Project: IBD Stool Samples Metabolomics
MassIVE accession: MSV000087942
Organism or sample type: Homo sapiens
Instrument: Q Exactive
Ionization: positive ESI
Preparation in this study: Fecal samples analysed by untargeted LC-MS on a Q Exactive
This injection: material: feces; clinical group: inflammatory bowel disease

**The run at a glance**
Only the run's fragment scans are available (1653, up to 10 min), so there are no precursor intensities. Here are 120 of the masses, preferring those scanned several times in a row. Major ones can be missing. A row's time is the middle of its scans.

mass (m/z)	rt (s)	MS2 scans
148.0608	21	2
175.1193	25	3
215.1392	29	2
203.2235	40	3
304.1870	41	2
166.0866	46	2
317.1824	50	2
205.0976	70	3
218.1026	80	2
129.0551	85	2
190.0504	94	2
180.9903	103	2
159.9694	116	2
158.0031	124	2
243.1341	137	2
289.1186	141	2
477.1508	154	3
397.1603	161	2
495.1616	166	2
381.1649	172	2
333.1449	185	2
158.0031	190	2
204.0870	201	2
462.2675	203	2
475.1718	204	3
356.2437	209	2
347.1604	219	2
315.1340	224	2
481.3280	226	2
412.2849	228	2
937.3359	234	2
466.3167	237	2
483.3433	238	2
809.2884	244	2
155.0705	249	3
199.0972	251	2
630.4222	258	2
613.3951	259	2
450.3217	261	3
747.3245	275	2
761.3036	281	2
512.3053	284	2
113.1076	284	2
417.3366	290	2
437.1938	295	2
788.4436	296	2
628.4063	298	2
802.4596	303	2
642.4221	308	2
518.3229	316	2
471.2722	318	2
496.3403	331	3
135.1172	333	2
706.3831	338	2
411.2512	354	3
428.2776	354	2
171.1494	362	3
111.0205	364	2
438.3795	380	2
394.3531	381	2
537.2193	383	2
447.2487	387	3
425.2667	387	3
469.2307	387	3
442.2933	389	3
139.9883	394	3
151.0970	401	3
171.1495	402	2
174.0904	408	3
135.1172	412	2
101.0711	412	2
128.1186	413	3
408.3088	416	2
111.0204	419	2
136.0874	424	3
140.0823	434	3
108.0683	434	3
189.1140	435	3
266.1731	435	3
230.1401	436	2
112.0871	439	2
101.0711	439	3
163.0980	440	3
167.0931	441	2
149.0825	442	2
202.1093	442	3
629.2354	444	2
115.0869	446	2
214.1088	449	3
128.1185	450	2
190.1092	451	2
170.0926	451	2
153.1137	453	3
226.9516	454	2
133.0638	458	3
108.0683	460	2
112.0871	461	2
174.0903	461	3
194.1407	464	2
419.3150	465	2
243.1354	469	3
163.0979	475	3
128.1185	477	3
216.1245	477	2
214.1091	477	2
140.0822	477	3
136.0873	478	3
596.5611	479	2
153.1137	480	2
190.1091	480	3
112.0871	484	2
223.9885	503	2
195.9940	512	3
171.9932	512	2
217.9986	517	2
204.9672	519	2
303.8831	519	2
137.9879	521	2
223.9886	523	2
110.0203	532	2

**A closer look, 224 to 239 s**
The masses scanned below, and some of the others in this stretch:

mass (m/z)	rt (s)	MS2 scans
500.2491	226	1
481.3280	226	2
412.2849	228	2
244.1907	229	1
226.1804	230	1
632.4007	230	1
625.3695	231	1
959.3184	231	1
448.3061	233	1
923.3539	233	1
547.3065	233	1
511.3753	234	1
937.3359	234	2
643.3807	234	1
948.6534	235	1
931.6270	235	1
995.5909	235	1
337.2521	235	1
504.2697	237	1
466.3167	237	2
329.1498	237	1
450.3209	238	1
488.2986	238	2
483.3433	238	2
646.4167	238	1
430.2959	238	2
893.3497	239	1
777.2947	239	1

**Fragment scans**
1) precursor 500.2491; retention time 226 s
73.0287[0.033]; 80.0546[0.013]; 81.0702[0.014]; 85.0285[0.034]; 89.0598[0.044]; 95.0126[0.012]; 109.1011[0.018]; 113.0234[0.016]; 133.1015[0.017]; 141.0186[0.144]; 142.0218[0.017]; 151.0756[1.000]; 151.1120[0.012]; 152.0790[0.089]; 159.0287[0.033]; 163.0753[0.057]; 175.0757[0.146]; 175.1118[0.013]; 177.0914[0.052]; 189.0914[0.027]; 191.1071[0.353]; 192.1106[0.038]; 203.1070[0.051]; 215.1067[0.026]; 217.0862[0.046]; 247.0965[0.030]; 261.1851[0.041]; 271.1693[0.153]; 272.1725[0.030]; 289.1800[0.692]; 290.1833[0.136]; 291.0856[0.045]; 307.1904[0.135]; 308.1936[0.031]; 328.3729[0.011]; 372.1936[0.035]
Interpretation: Ion C24H38NO10+, likely [M+NH4]+ of C24H34O10; structure open. Estimated probability 0.99.
Peak assignments: m/z 307.1904 C18H27O4+ (loss of C6H11NO6); m/z 289.1800 C18H25O3+; m/z 271.1693 C18H23O2+; m/z 261.1851 C17H25O2+; m/z 217.0862 C13H13O3+; m/z 203.1070 C13H15O2+; m/z 191.1071 C12H15O2+; m/z 177.0914 C11H13O2+; m/z 175.0757 C11H11O2+; m/z 163.0753 C10H11O2+; m/z 151.0756 C9H11O2+; m/z 141.0186 C6H5O4+; m/z 89.0598 C4H9O2+

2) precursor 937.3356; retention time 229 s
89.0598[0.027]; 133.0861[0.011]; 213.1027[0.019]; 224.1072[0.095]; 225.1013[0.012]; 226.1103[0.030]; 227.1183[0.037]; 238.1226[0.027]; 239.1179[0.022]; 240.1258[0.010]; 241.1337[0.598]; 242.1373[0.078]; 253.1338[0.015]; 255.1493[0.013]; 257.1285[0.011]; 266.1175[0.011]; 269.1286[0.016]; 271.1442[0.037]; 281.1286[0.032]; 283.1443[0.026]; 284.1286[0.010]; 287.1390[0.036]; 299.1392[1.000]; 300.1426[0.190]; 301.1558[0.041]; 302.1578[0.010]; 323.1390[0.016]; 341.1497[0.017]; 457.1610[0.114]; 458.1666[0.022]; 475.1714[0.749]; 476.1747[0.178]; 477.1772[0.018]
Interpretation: [M+H]+ of C45H52N4O18; a weak lead is Bilirubin diglucuronide, C=CC1=C(C)C(=Cc2[nH]c(Cc3[nH]c(C=C4NC(=O)C(C)=C4C=C)c(C)c3CCC(=O)OC3OC(C(=O)O)C(O)C(O)C3O)c(CCC(=O)OC3OC(C(=O)O)C(O)C(O)C3O)c2C)NC1=O or something close to it. Estimated probability 0.52. Likely class: Tetrapyrroles and derivatives.
Structure candidates for C45H52N4O18 [M+H]+, most likely first: Bilirubin diglucuronide, C=CC1=C(C)C(=Cc2[nH]c(Cc3[nH]c(C=C4NC(=O)C(C)=C4C=C)c(C)c3CCC(=O)OC3OC(C(=O)O)C(O)C(O)C3O)c(CCC(=O)OC3OC(C(=O)O)C(O)C(O)C3O)c2C)NC1=O, p=27%; C=CC1=C(C)C(=Cc2[nH]c(Cc3[nH]c(C=C4NC(=O)C(C)=C4C=C)c(C)c3CCC(=O)OC3C(O)C(O)OC(C(=O)O)C3O)c(CCC(=O)OC3C(O)C(O)OC(C(=O)O)C3O)c2C)NC1=O, p=3%; none of these, p=70%
Peak assignments: m/z 301.1558 C17H21N2O3+; m/z 299.1392 C17H19N2O3+; m/z 241.1337 C15H17N2O+; m/z 224.1072 C15H14NO+

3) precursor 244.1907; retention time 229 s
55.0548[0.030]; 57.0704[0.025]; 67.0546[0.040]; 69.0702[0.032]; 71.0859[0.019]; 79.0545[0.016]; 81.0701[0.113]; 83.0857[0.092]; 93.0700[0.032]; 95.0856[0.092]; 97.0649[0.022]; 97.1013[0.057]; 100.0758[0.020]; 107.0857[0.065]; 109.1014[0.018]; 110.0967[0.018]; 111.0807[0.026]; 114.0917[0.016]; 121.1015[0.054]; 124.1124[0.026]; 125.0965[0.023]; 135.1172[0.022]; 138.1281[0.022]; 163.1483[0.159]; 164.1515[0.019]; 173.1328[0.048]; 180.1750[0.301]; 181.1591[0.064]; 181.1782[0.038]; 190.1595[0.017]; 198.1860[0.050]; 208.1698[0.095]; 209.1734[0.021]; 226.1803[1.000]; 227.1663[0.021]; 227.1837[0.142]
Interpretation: Ion C13H26NO3+, likely [M+H]+ of C13H25NO3; structure open. Estimated probability 0.98. Likely class: Fatty Acyls.
Structure candidates for C13H25NO3 [M+H]+, most likely first: 13-amino-13-oxotridecanoic acid, NC(=O)CCCCCCCCCCCC(=O)O (in silico), p=21%; none of these, p=79%
Peak assignments: m/z 226.1803 C13H24NO2+ (loss of H2O); m/z 208.1698 C13H22NO+ (loss of 2 H2O); m/z 198.1860 C12H24NO+ (loss of CH2O2); m/z 181.1591 C12H21O+ (loss of CH5NO2); m/z 180.1750 C12H22N+ (loss of CH2O2 + H2O); m/z 173.1328 C13H17+; m/z 163.1483 C12H19+; m/z 121.1015 C9H13+; m/z 107.0857 C8H11+; m/z 97.1013 C7H13+ (loss of C6H13NO3); m/z 95.0856 C7H11+ (loss of C6H15NO3); m/z 83.0857 C6H11+ (loss of C7H15NO3); m/z 81.0701 C6H9+ (loss of C7H17NO3)

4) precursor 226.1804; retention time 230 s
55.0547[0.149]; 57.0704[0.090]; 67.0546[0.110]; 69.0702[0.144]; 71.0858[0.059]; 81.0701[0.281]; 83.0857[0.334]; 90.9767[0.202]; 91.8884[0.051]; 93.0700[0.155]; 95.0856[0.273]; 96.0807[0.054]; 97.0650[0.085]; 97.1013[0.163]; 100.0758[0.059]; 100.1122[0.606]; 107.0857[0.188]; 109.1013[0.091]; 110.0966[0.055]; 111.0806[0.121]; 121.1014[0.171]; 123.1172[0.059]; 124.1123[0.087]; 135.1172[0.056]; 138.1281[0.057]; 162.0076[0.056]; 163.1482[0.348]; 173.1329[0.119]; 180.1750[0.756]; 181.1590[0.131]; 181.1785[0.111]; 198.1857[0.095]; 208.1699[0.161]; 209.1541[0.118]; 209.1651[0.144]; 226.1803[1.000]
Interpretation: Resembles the [M+H-H2O]+ spectrum of FA 13:1;O2 (m/z 227.1642); the precursor differs by +HN -O. That gives C13H24NO2+. The scaffold is a hypothesis.
Peak assignments: m/z 226.1803 C13H24NO2+ (precursor); m/z 181.1590 C12H21O+ (loss of CH3NO); m/z 180.1750 C12H22N+ (loss of CH2O2); m/z 163.1482 C12H19+ (loss of CH5NO2); m/z 138.1281 C9H16N+ (loss of C4H8O2); m/z 135.1172 C10H15+ (loss of C3H9NO2); m/z 124.1123 C8H14N+ (loss of C5H10O2); m/z 123.1172 C9H15+ (loss of C4H9NO2); m/z 121.1014 C9H13+ (loss of C4H11NO2); m/z 111.0806 C7H11O+ (loss of C6H13NO); m/z 110.0966 C7H12N+ (loss of C6H12O2); m/z 109.1013 C8H13+ (loss of C5H11NO2); m/z 107.0857 C8H11+ (loss of C5H13NO2); m/z 100.0758 C5H10NO+ (loss of C8H14O); m/z 97.1013 C7H13+ (loss of C6H11NO2); m/z 97.0650 C6H9O+ (loss of C7H15NO); m/z 96.0807 C6H10N+ (loss of C7H14O2); m/z 95.0856 C7H11+ (loss of C6H13NO2); m/z 93.0700 C7H9+ (loss of C6H15NO2); m/z 83.0857 C6H11+ (loss of C7H13NO2); m/z 81.0701 C6H9+ (loss of C7H15NO2); m/z 71.0858 C5H11+ (loss of C8H13NO2); m/z 69.0702 C5H9+ (loss of C8H15NO2); m/z 67.0546 C5H7+ (loss of C8H17NO2); m/z 57.0704 C4H9+ (loss of C9H15NO2); m/z 55.0547 C4H7+ (loss of C9H17NO2)

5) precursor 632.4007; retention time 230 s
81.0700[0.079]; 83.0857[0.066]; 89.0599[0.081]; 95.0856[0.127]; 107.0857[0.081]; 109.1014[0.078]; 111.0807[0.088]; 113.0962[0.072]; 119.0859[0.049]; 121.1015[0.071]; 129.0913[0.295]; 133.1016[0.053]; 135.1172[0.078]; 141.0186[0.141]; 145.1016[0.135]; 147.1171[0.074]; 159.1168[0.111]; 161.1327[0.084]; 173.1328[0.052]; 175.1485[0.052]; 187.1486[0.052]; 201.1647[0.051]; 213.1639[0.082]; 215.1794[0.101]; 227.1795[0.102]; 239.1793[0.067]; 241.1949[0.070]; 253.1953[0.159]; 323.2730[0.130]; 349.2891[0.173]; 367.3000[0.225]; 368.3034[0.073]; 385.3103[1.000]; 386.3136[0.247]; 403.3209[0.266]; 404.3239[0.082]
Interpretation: Ion C32H58NO11+, likely [M+NH4]+ of C32H54O11; structure open.

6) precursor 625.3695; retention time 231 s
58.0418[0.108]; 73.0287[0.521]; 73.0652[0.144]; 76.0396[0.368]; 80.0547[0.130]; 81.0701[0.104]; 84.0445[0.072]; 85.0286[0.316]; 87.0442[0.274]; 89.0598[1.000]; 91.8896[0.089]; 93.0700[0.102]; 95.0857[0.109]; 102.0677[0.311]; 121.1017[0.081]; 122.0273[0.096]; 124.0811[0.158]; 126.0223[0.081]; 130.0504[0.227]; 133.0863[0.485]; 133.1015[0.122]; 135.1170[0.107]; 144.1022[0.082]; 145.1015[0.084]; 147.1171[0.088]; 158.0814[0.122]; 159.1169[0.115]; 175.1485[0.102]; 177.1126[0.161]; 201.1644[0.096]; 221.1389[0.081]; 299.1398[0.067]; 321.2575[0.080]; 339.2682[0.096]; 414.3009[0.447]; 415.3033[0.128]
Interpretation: Tentative composition C32H53N2O10+. This ion alone may not settle the call. Estimated probability 0.89.
Peak assignments: m/z 414.3009 C26H40NO3+; m/z 339.2682 C24H35O+; m/z 321.2575 C24H33+; m/z 299.1398 C17H19N2O3+; m/z 221.1389 C10H21O5+; m/z 201.1644 C15H21+; m/z 177.1126 C8H17O4+; m/z 175.1485 C13H19+; m/z 159.1169 C12H15+; m/z 158.0814 C7H12NO3+; m/z 147.1171 C11H15+; m/z 145.1015 C11H13+; m/z 144.1022 C7H14NO2+; m/z 135.1170 C10H15+; m/z 133.1015 C10H13+; m/z 133.0863 C6H13O3+; m/z 130.0504 C5H8NO3+; m/z 121.1017 C9H13+; m/z 95.0857 C7H11+; m/z 93.0700 C7H9+; m/z 89.0598 C4H9O2+; m/z 87.0442 C4H7O2+; m/z 85.0286 C4H5O2+; m/z 84.0445 C4H6NO+; m/z 81.0701 C6H9+; m/z 76.0396 C2H6NO2+; m/z 73.0652 C4H9O+; m/z 73.0287 C3H5O2+

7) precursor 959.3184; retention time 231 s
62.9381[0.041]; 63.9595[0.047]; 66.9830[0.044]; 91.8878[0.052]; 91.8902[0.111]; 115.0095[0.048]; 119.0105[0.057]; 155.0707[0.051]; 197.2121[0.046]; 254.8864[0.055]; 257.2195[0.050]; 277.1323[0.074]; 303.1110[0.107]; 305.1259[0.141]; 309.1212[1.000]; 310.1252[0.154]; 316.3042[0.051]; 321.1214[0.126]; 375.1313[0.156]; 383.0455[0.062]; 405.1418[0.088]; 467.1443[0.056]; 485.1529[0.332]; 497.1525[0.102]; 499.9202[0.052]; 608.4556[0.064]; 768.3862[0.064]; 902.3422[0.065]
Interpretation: Appears at about the same time as scan 2, and the two masses fit one molecule, C45H52N4O18, as [M+H]+ there and [M+Na]+ here. So this ion is probably C45H52N4NaO18+.
Structure candidates for C45H52N4O18 [M+Na]+, most likely first: Bilirubin diglucuronide, C=CC1=C(C)C(=Cc2[nH]c(Cc3[nH]c(C=C4NC(=O)C(C)=C4C=C)c(C)c3CCC(=O)OC3OC(C(=O)O)C(O)C(O)C3O)c(CCC(=O)OC3OC(C(=O)O)C(O)C(O)C3O)c2C)NC1=O, p=39%; none of these, p=61%
Peak assignments: m/z 321.1214 C17H18N2NaO3+; m/z 309.1212 C16H18N2NaO3+; m/z 303.1110 C17H16N2NaO2+; m/z 277.1323 C16H18N2NaO+; m/z 155.0707 C8H11O3+; m/z 119.0105 C5H4NaO2+

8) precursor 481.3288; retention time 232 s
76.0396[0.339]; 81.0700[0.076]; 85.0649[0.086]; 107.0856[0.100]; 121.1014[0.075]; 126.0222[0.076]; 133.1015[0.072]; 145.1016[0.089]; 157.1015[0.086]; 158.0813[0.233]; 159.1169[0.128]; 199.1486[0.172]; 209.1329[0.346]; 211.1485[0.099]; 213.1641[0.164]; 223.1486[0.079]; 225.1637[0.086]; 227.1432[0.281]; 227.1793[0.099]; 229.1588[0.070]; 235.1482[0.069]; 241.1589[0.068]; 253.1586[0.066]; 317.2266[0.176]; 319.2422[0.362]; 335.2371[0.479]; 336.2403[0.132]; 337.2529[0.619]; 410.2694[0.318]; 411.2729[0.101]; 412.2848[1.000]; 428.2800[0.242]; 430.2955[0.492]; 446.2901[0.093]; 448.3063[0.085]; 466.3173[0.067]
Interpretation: Ion C26H45N2O6+, likely [M+NH4]+ of C26H41NO6; structure open. Estimated probability 0.86. Likely class: Steroids and steroid derivatives. A better scan would help confirm this.
Structure candidates for C26H41NO6 [M+NH4]+, most likely first: 7-oxo-glycodeoxycholate, CC(CCC(=O)NCC(=O)O)C1CCC2C3C(=O)CC4CC(O)CCC4(C)C3CC(O)C12C, p=25%; none of these, p=75%
Peak assignments: m/z 446.2901 C26H40NO5+ (loss of H2O + NH3); m/z 428.2800 C26H38NO4+ (loss of 2 H2O + NH3); m/z 410.2694 C26H36NO3+; m/z 337.2529 C24H33O+; m/z 335.2371 C24H31O+; m/z 319.2422 C24H31+; m/z 317.2266 C24H29+; m/z 253.1586 C18H21O+; m/z 241.1589 C17H21O+; m/z 235.1482 C18H19+; m/z 229.1588 C16H21O+; m/z 227.1793 C17H23+; m/z 227.1432 C16H19O+; m/z 225.1637 C17H21+; m/z 223.1486 C17H19+; m/z 213.1641 C16H21+; m/z 211.1485 C16H19+; m/z 209.1329 C16H17+; m/z 199.1486 C15H19+; m/z 159.1169 C12H15+; m/z 158.0813 C7H12NO3+; m/z 157.1015 C12H13+; m/z 145.1016 C11H13+; m/z 133.1015 C10H13+; m/z 121.1014 C9H13+; m/z 107.0856 C8H11+; m/z 85.0649 C5H9O+; m/z 81.0700 C6H9+; m/z 76.0396 C2H6NO2+

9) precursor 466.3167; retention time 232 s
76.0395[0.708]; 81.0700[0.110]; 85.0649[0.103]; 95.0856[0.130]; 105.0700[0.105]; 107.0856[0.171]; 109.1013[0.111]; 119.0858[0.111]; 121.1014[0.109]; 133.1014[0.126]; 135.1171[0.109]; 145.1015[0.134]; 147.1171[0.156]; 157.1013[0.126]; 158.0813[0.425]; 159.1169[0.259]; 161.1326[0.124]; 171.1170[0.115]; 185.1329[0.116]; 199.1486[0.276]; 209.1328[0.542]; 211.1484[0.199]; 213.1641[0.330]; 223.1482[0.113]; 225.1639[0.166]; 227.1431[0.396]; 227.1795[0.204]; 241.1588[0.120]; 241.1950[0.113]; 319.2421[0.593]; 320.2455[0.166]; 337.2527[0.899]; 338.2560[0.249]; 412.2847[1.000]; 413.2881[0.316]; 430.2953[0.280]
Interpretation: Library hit: glycocholic acid; C26H43NO6; [M+H]+; C12(C)CCC(O)CC1CC(O)C1C2CC(O)C2(C)C(C(C)CCC(O)=NCC(=O)O)CCC12. (Lipids and lipid-like molecules / Steroids and steroid derivatives).
Peak assignments: m/z 430.2953 C26H40NO4+ (loss of 2 H2O); m/z 412.2847 C26H38NO3+ (loss of 3 H2O); m/z 337.2527 C24H33O+; m/z 319.2421 C24H31+; m/z 241.1950 C18H25+; m/z 241.1588 C17H21O+; m/z 227.1795 C17H23+; m/z 227.1431 C16H19O+; m/z 225.1639 C17H21+; m/z 223.1482 C17H19+; m/z 213.1641 C16H21+; m/z 211.1484 C16H19+; m/z 209.1328 C16H17+; m/z 199.1486 C15H19+; m/z 185.1329 C14H17+; m/z 171.1170 C13H15+; m/z 161.1326 C12H17+; m/z 159.1169 C12H15+; m/z 158.0813 C7H12NO3+ (*C(C)CCC(O)=NCC(=O)O); m/z 157.1013 C12H13+; m/z 147.1171 C11H15+; m/z 145.1015 C11H13+; m/z 135.1171 C10H15+; m/z 133.1014 C10H13+; m/z 121.1014 C9H13+; m/z 119.0858 C9H11+; m/z 109.1013 C8H13+; m/z 107.0856 C8H11+; m/z 105.0700 C8H9+; m/z 95.0856 C7H11+; m/z 85.0649 C5H9O+; m/z 81.0700 C6H9+; m/z 76.0395 C2H6NO2+

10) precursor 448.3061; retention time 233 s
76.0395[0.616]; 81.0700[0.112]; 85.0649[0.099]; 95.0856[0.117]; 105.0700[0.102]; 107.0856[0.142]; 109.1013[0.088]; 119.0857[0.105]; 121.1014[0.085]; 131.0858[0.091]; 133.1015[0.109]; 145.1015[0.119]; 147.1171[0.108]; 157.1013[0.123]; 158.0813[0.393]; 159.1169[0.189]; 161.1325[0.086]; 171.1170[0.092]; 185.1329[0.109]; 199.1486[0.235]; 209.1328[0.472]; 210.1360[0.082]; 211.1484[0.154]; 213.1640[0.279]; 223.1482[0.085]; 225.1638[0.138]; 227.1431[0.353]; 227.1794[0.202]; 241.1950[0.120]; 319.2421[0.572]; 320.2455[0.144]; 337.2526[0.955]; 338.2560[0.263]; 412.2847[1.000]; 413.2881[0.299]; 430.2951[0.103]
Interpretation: Elutes with scan 9, and the two masses fit one molecule, C26H43NO6, as [M+H]+ there and [M+H-H2O]+ here. So this ion is probably C26H42NO5+.
Peak assignments: m/z 430.2951 C26H40NO4+ (loss of H2O); m/z 412.2847 C26H38NO3+ (loss of 2 H2O); m/z 337.2526 C24H33O+; m/z 319.2421 C24H31+; m/z 241.1950 C18H25+; m/z 227.1794 C17H23+; m/z 227.1431 C16H19O+; m/z 225.1638 C17H21+; m/z 223.1482 C17H19+; m/z 213.1640 C16H21+; m/z 211.1484 C16H19+; m/z 209.1328 C16H17+; m/z 199.1486 C15H19+; m/z 185.1329 C14H17+; m/z 171.1170 C13H15+; m/z 161.1325 C12H17+; m/z 159.1169 C12H15+; m/z 158.0813 C7H12NO3+; m/z 157.1013 C12H13+; m/z 147.1171 C11H15+; m/z 145.1015 C11H13+; m/z 133.1015 C10H13+; m/z 131.0858 C10H11+; m/z 121.1014 C9H13+; m/z 119.0857 C9H11+; m/z 109.1013 C8H13+; m/z 107.0856 C8H11+; m/z 105.0700 C8H9+; m/z 95.0856 C7H11+; m/z 85.0649 C5H9O+; m/z 81.0700 C6H9+; m/z 76.0395 C2H6NO2+

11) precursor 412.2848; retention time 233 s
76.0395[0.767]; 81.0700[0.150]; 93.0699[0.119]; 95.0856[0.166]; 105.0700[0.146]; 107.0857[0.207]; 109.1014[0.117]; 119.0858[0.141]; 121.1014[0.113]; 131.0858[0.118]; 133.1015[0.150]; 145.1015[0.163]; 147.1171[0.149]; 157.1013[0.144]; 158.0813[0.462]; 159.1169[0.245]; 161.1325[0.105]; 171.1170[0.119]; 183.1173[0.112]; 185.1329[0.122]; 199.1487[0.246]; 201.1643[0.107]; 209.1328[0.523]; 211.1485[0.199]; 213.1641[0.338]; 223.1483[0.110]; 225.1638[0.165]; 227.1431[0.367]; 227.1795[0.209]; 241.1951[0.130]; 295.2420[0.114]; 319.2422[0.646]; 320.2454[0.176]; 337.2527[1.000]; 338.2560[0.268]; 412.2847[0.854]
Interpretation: Composition C26H38NO3+; not identified further. Estimated probability 0.99. Likely class: Steroids and steroid derivatives.
Peak assignments: m/z 412.2847 C26H38NO3+ (precursor); m/z 337.2527 C24H33O+ (loss of C2H5NO2); m/z 319.2422 C24H31+ (loss of C2H7NO3); m/z 295.2420 C22H31+ (loss of C4H7NO3); m/z 241.1951 C18H25+ (loss of C8H13NO3); m/z 227.1795 C17H23+ (loss of C9H15NO3); m/z 227.1431 C16H19O+ (loss of C10H19NO2); m/z 225.1638 C17H21+ (loss of C9H17NO3); m/z 223.1483 C17H19+ (loss of C9H19NO3); m/z 213.1641 C16H21+ (loss of C10H17NO3); m/z 211.1485 C16H19+; m/z 209.1328 C16H17+; m/z 201.1643 C15H21+; m/z 199.1487 C15H19+; m/z 185.1329 C14H17+; m/z 183.1173 C14H15+; m/z 171.1170 C13H15+; m/z 161.1325 C12H17+; m/z 159.1169 C12H15+; m/z 158.0813 C7H12NO3+; m/z 157.1013 C12H13+; m/z 147.1171 C11H15+; m/z 145.1015 C11H13+; m/z 133.1015 C10H13+; m/z 131.0858 C10H11+; m/z 121.1014 C9H13+; m/z 119.0858 C9H11+; m/z 109.1014 C8H13+; m/z 107.0857 C8H11+; m/z 105.0700 C8H9+; m/z 95.0856 C7H11+; m/z 93.0699 C7H9+; m/z 81.0700 C6H9+; m/z 76.0395 C2H6NO2+

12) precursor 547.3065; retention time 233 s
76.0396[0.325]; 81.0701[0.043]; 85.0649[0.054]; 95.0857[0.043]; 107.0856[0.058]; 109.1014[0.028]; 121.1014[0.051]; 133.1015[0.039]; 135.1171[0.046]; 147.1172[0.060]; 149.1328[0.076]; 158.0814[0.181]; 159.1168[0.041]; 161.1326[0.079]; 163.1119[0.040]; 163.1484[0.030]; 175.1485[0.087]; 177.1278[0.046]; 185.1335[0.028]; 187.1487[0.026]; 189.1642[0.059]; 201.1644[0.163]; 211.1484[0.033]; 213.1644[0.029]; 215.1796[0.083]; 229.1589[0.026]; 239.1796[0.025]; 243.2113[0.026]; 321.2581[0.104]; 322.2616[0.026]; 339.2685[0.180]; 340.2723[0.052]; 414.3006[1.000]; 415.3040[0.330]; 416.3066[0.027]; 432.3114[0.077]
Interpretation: Composition C26H47N2O8S+; not identified further.

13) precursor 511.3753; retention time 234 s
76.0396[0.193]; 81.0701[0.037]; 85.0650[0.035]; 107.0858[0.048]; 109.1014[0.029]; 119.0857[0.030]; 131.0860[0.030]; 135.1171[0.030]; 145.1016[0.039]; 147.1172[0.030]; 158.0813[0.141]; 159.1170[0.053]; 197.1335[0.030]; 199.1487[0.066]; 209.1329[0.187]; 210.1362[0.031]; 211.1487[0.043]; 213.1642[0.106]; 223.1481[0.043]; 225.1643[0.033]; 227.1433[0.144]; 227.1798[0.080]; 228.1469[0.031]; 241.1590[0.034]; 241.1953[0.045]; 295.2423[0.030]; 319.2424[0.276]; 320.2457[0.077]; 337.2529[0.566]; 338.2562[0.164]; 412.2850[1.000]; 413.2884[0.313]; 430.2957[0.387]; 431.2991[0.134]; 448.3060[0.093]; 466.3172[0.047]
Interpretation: Ion C28H51N2O6+, likely [M+NH4]+ of C28H47NO6; structure open. A better scan would help confirm this. Estimated probability 0.78.
Structure candidates for C28H47NO6 [M+NH4]+, most likely first: CCOC(=O)CNC(=O)CCC(C)C1CCC2C3C(O)CC4CC(O)CCC4(C)C3CC(O)C12C, p=29%; none of these, p=71%
Peak assignments: m/z 466.3172 C26H44NO6+ (loss of C2H7N); m/z 448.3060 C26H42NO5+; m/z 430.2957 C26H40NO4+; m/z 412.2850 C26H38NO3+; m/z 241.1953 C18H25+; m/z 227.1798 C17H23+; m/z 227.1433 C16H19O+; m/z 223.1481 C17H19+; m/z 213.1642 C16H21+; m/z 211.1487 C16H19+; m/z 209.1329 C16H17+; m/z 199.1487 C15H19+; m/z 159.1170 C12H15+; m/z 158.0813 C7H12NO3+; m/z 107.0858 C8H11+; m/z 76.0396 C2H6NO2+

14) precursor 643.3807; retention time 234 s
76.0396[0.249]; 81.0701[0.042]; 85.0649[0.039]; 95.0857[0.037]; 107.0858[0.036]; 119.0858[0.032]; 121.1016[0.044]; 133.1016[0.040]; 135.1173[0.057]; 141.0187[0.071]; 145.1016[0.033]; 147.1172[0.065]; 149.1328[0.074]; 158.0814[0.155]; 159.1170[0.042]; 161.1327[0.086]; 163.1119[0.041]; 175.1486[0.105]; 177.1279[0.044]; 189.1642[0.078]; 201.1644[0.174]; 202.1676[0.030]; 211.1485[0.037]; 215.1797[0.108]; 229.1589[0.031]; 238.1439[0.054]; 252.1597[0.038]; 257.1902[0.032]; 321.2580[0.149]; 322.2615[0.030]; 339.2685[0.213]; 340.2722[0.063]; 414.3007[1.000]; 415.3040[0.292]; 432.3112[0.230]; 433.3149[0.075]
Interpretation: Ion C32H55N2O11+, likely [M+NH4]+ of C32H51NO11; structure open. Estimated probability 0.94. Likely class: Steroids and steroid derivatives.
Peak assignments: m/z 432.3112 C26H42NO4+; m/z 414.3007 C26H40NO3+; m/z 339.2685 C24H35O+; m/z 321.2580 C24H33+; m/z 238.1439 C13H20NO3+; m/z 215.1797 C16H23+; m/z 201.1644 C15H21+; m/z 189.1642 C14H21+; m/z 177.1279 C12H17O+; m/z 175.1486 C13H19+; m/z 163.1119 C11H15O+; m/z 161.1327 C12H17+; m/z 159.1170 C12H15+; m/z 158.0814 C7H12NO3+; m/z 149.1328 C11H17+; m/z 147.1172 C11H15+; m/z 141.0187 C6H5O4+; m/z 135.1173 C10H15+; m/z 121.1016 C9H13+; m/z 81.0701 C6H9+; m/z 76.0396 C2H6NO2+

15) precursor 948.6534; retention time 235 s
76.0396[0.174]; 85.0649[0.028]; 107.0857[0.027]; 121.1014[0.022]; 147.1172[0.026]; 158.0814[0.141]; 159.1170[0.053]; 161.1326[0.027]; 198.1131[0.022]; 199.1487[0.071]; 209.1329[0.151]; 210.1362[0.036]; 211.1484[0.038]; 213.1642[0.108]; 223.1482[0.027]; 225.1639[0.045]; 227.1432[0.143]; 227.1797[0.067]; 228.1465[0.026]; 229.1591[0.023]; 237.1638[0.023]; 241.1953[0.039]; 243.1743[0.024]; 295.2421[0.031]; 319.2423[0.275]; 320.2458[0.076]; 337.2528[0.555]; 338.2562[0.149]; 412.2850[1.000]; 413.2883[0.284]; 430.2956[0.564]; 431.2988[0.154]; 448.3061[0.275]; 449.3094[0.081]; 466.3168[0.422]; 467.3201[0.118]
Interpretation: Elutes with scan 9, and together they fit one molecule, C26H43NO6, as [M+H]+ there and [2M+NH4]+ here. [2M+NH4]+ of C26H43NO6, probably glycocholic acid, CC(CCC(=O)NCC(=O)O)C1CCC2C3C(O)CC4CC(O)CCC4(C)C3CC(O)C12C. Estimated probability 0.83. Likely class: Steroids and steroid derivatives. This ion alone may not settle the call.
Peak assignments: m/z 466.3168 C26H44NO6+; m/z 448.3061 C26H42NO5+; m/z 430.2956 C26H40NO4+; m/z 412.2850 C26H38NO3+; m/z 337.2528 C24H33O+; m/z 319.2423 C24H31+; m/z 227.1797 C17H23+; m/z 227.1432 C16H19O+; m/z 225.1639 C17H21+; m/z 213.1642 C16H21+; m/z 209.1329 C16H17+; m/z 199.1487 C15H19+; m/z 159.1170 C12H15+; m/z 158.0814 C7H12NO3+ (*C(C)CCC(=O)NCC(=O)O); m/z 76.0396 C2H6NO2+

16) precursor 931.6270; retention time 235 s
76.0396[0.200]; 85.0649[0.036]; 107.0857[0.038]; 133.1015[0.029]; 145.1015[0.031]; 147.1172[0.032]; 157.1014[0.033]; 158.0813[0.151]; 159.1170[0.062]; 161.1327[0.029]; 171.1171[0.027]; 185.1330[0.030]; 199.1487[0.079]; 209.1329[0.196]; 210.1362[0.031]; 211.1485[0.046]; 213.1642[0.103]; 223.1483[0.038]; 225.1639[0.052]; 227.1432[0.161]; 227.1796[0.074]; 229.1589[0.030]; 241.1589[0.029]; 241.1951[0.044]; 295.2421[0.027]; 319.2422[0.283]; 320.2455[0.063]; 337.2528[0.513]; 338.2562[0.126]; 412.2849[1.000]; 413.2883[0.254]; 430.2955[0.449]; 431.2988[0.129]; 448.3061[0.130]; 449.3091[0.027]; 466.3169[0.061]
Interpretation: Appears at about the same time as scan 9, and together they fit one molecule, C26H43NO6, as [M+H]+ there and [2M+H]+ here. So this ion is probably C52H87N2O12+.
Peak assignments: m/z 466.3169 C26H44NO6+; m/z 448.3061 C26H42NO5+; m/z 430.2955 C26H40NO4+; m/z 412.2849 C26H38NO3+; m/z 337.2528 C24H33O+; m/z 319.2422 C24H31+; m/z 241.1951 C18H25+; m/z 227.1796 C17H23+; m/z 227.1432 C16H19O+; m/z 225.1639 C17H21+; m/z 213.1642 C16H21+; m/z 211.1485 C16H19+; m/z 209.1329 C16H17+; m/z 199.1487 C15H19+; m/z 159.1170 C12H15+; m/z 158.0813 C7H12NO3+; m/z 76.0396 C2H6NO2+

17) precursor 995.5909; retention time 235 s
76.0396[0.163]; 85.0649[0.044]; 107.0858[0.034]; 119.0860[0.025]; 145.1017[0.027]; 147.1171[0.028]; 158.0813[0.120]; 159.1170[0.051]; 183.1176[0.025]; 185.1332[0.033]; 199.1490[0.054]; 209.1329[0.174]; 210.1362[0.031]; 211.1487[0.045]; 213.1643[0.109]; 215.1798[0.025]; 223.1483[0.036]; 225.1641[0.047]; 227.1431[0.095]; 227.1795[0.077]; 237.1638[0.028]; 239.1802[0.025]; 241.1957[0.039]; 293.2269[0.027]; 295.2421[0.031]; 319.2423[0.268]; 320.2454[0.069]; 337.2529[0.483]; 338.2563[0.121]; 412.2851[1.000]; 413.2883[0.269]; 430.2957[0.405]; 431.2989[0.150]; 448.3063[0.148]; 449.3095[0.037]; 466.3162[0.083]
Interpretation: By mass alone: 159.1170 C12H15+, 158.0813 C7H12NO3+, 76.0396 C2H6NO2+. No confident formula. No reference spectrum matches.

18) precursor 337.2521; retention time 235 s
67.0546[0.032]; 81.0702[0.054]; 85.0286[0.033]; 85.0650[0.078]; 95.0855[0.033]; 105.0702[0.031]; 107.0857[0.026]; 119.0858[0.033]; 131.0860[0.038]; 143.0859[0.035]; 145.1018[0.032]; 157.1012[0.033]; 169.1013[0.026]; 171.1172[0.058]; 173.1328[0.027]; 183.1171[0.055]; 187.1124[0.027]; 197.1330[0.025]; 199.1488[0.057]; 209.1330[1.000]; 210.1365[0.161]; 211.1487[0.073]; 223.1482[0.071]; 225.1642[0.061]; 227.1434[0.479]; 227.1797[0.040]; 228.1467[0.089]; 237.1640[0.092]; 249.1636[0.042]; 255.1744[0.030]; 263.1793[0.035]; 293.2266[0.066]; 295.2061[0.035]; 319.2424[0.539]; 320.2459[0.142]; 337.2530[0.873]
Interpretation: Tentative composition C24H33O+. Estimated probability 0.84.
Peak assignments: m/z 337.2530 C24H33O+ (precursor); m/z 319.2424 C24H31+ (loss of H2O); m/z 293.2266 C22H29+ (loss of C2H4O); m/z 249.1636 C19H21+ (loss of C5H12O); m/z 237.1640 C18H21+ (loss of C6H12O); m/z 227.1434 C16H19O+ (loss of C8H14); m/z 225.1642 C17H21+ (loss of C7H12O); m/z 223.1482 C17H19+ (loss of C7H14O); m/z 211.1487 C16H19+ (loss of C8H14O); m/z 209.1330 C16H17+ (loss of C8H16O); m/z 199.1488 C15H19+ (loss of C9H14O); m/z 183.1171 C14H15+ (loss of C10H18O); m/z 171.1172 C13H15+ (loss of C11H18O); m/z 85.0650 C5H9O+; m/z 81.0702 C6H9+

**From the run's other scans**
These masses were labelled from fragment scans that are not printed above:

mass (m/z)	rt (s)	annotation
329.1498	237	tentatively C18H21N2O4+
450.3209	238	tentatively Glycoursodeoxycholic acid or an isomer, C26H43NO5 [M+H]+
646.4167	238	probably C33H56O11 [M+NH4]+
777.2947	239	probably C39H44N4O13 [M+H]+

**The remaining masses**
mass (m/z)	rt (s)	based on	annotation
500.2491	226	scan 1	probably C24H34O10 [M+NH4]+
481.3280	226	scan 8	probably C26H41NO6 [M+NH4]+
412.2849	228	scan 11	C26H38NO3+
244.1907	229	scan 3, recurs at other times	probably C13H25NO3 [M+H]+ (perhaps background, or a peak's tail)
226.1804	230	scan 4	C13H24NO2+
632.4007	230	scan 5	probably C32H54O11 [M+NH4]+
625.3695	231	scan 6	tentatively C32H53N2O10+
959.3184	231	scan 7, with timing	probably [M+Na]+ of the molecule that gives 937.3359 (tentatively Bilirubin diglucuronide or an isomer)
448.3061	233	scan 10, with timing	probably [M+H-H2O]+ of the molecule that gives 466.3167 (putatively glycocholic acid)
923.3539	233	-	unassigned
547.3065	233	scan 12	probably C26H47N2O8S+
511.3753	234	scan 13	probably C28H47NO6 [M+NH4]+
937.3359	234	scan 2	tentatively Bilirubin diglucuronide or an isomer, C45H52N4O18 [M+H]+
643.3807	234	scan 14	probably C32H51NO11 [M+NH4]+
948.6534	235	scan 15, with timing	probably [2M+NH4]+ of the molecule that gives 466.3167 (putatively glycocholic acid)
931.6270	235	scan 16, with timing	probably [2M+H]+ of the molecule that gives 466.3167 (putatively glycocholic acid)
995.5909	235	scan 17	unassigned
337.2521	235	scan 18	tentatively C24H33O+
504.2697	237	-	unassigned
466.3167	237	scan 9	putatively glycocholic acid, C26H43NO6 [M+H]+
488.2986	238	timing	probably [M+Na]+ of the molecule that gives 466.3167 (putatively glycocholic acid)
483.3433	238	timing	probably [M+NH4]+ of the molecule that gives 466.3167 (putatively glycocholic acid)
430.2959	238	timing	probably [M+H-2H2O]+ of the molecule that gives 466.3167 (putatively glycocholic acid)
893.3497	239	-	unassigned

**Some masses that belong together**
- At 234 s, 2 masses probably come from one molecule, tentatively Bilirubin diglucuronide or an isomer (C45H52N4O18): 937.3359 [M+H]+ and 959.3184 [M+Na]+.
- At 237 s, 7 masses probably come from one molecule, putatively glycocholic acid (C26H43NO6): 466.3167 [M+H]+, 488.2986 [M+Na]+, 483.3433 [M+NH4]+, 448.3061 [M+H-H2O]+, 430.2959 [M+H-2H2O]+, 931.6270 [2M+H]+ and 948.6534 [2M+NH4]+.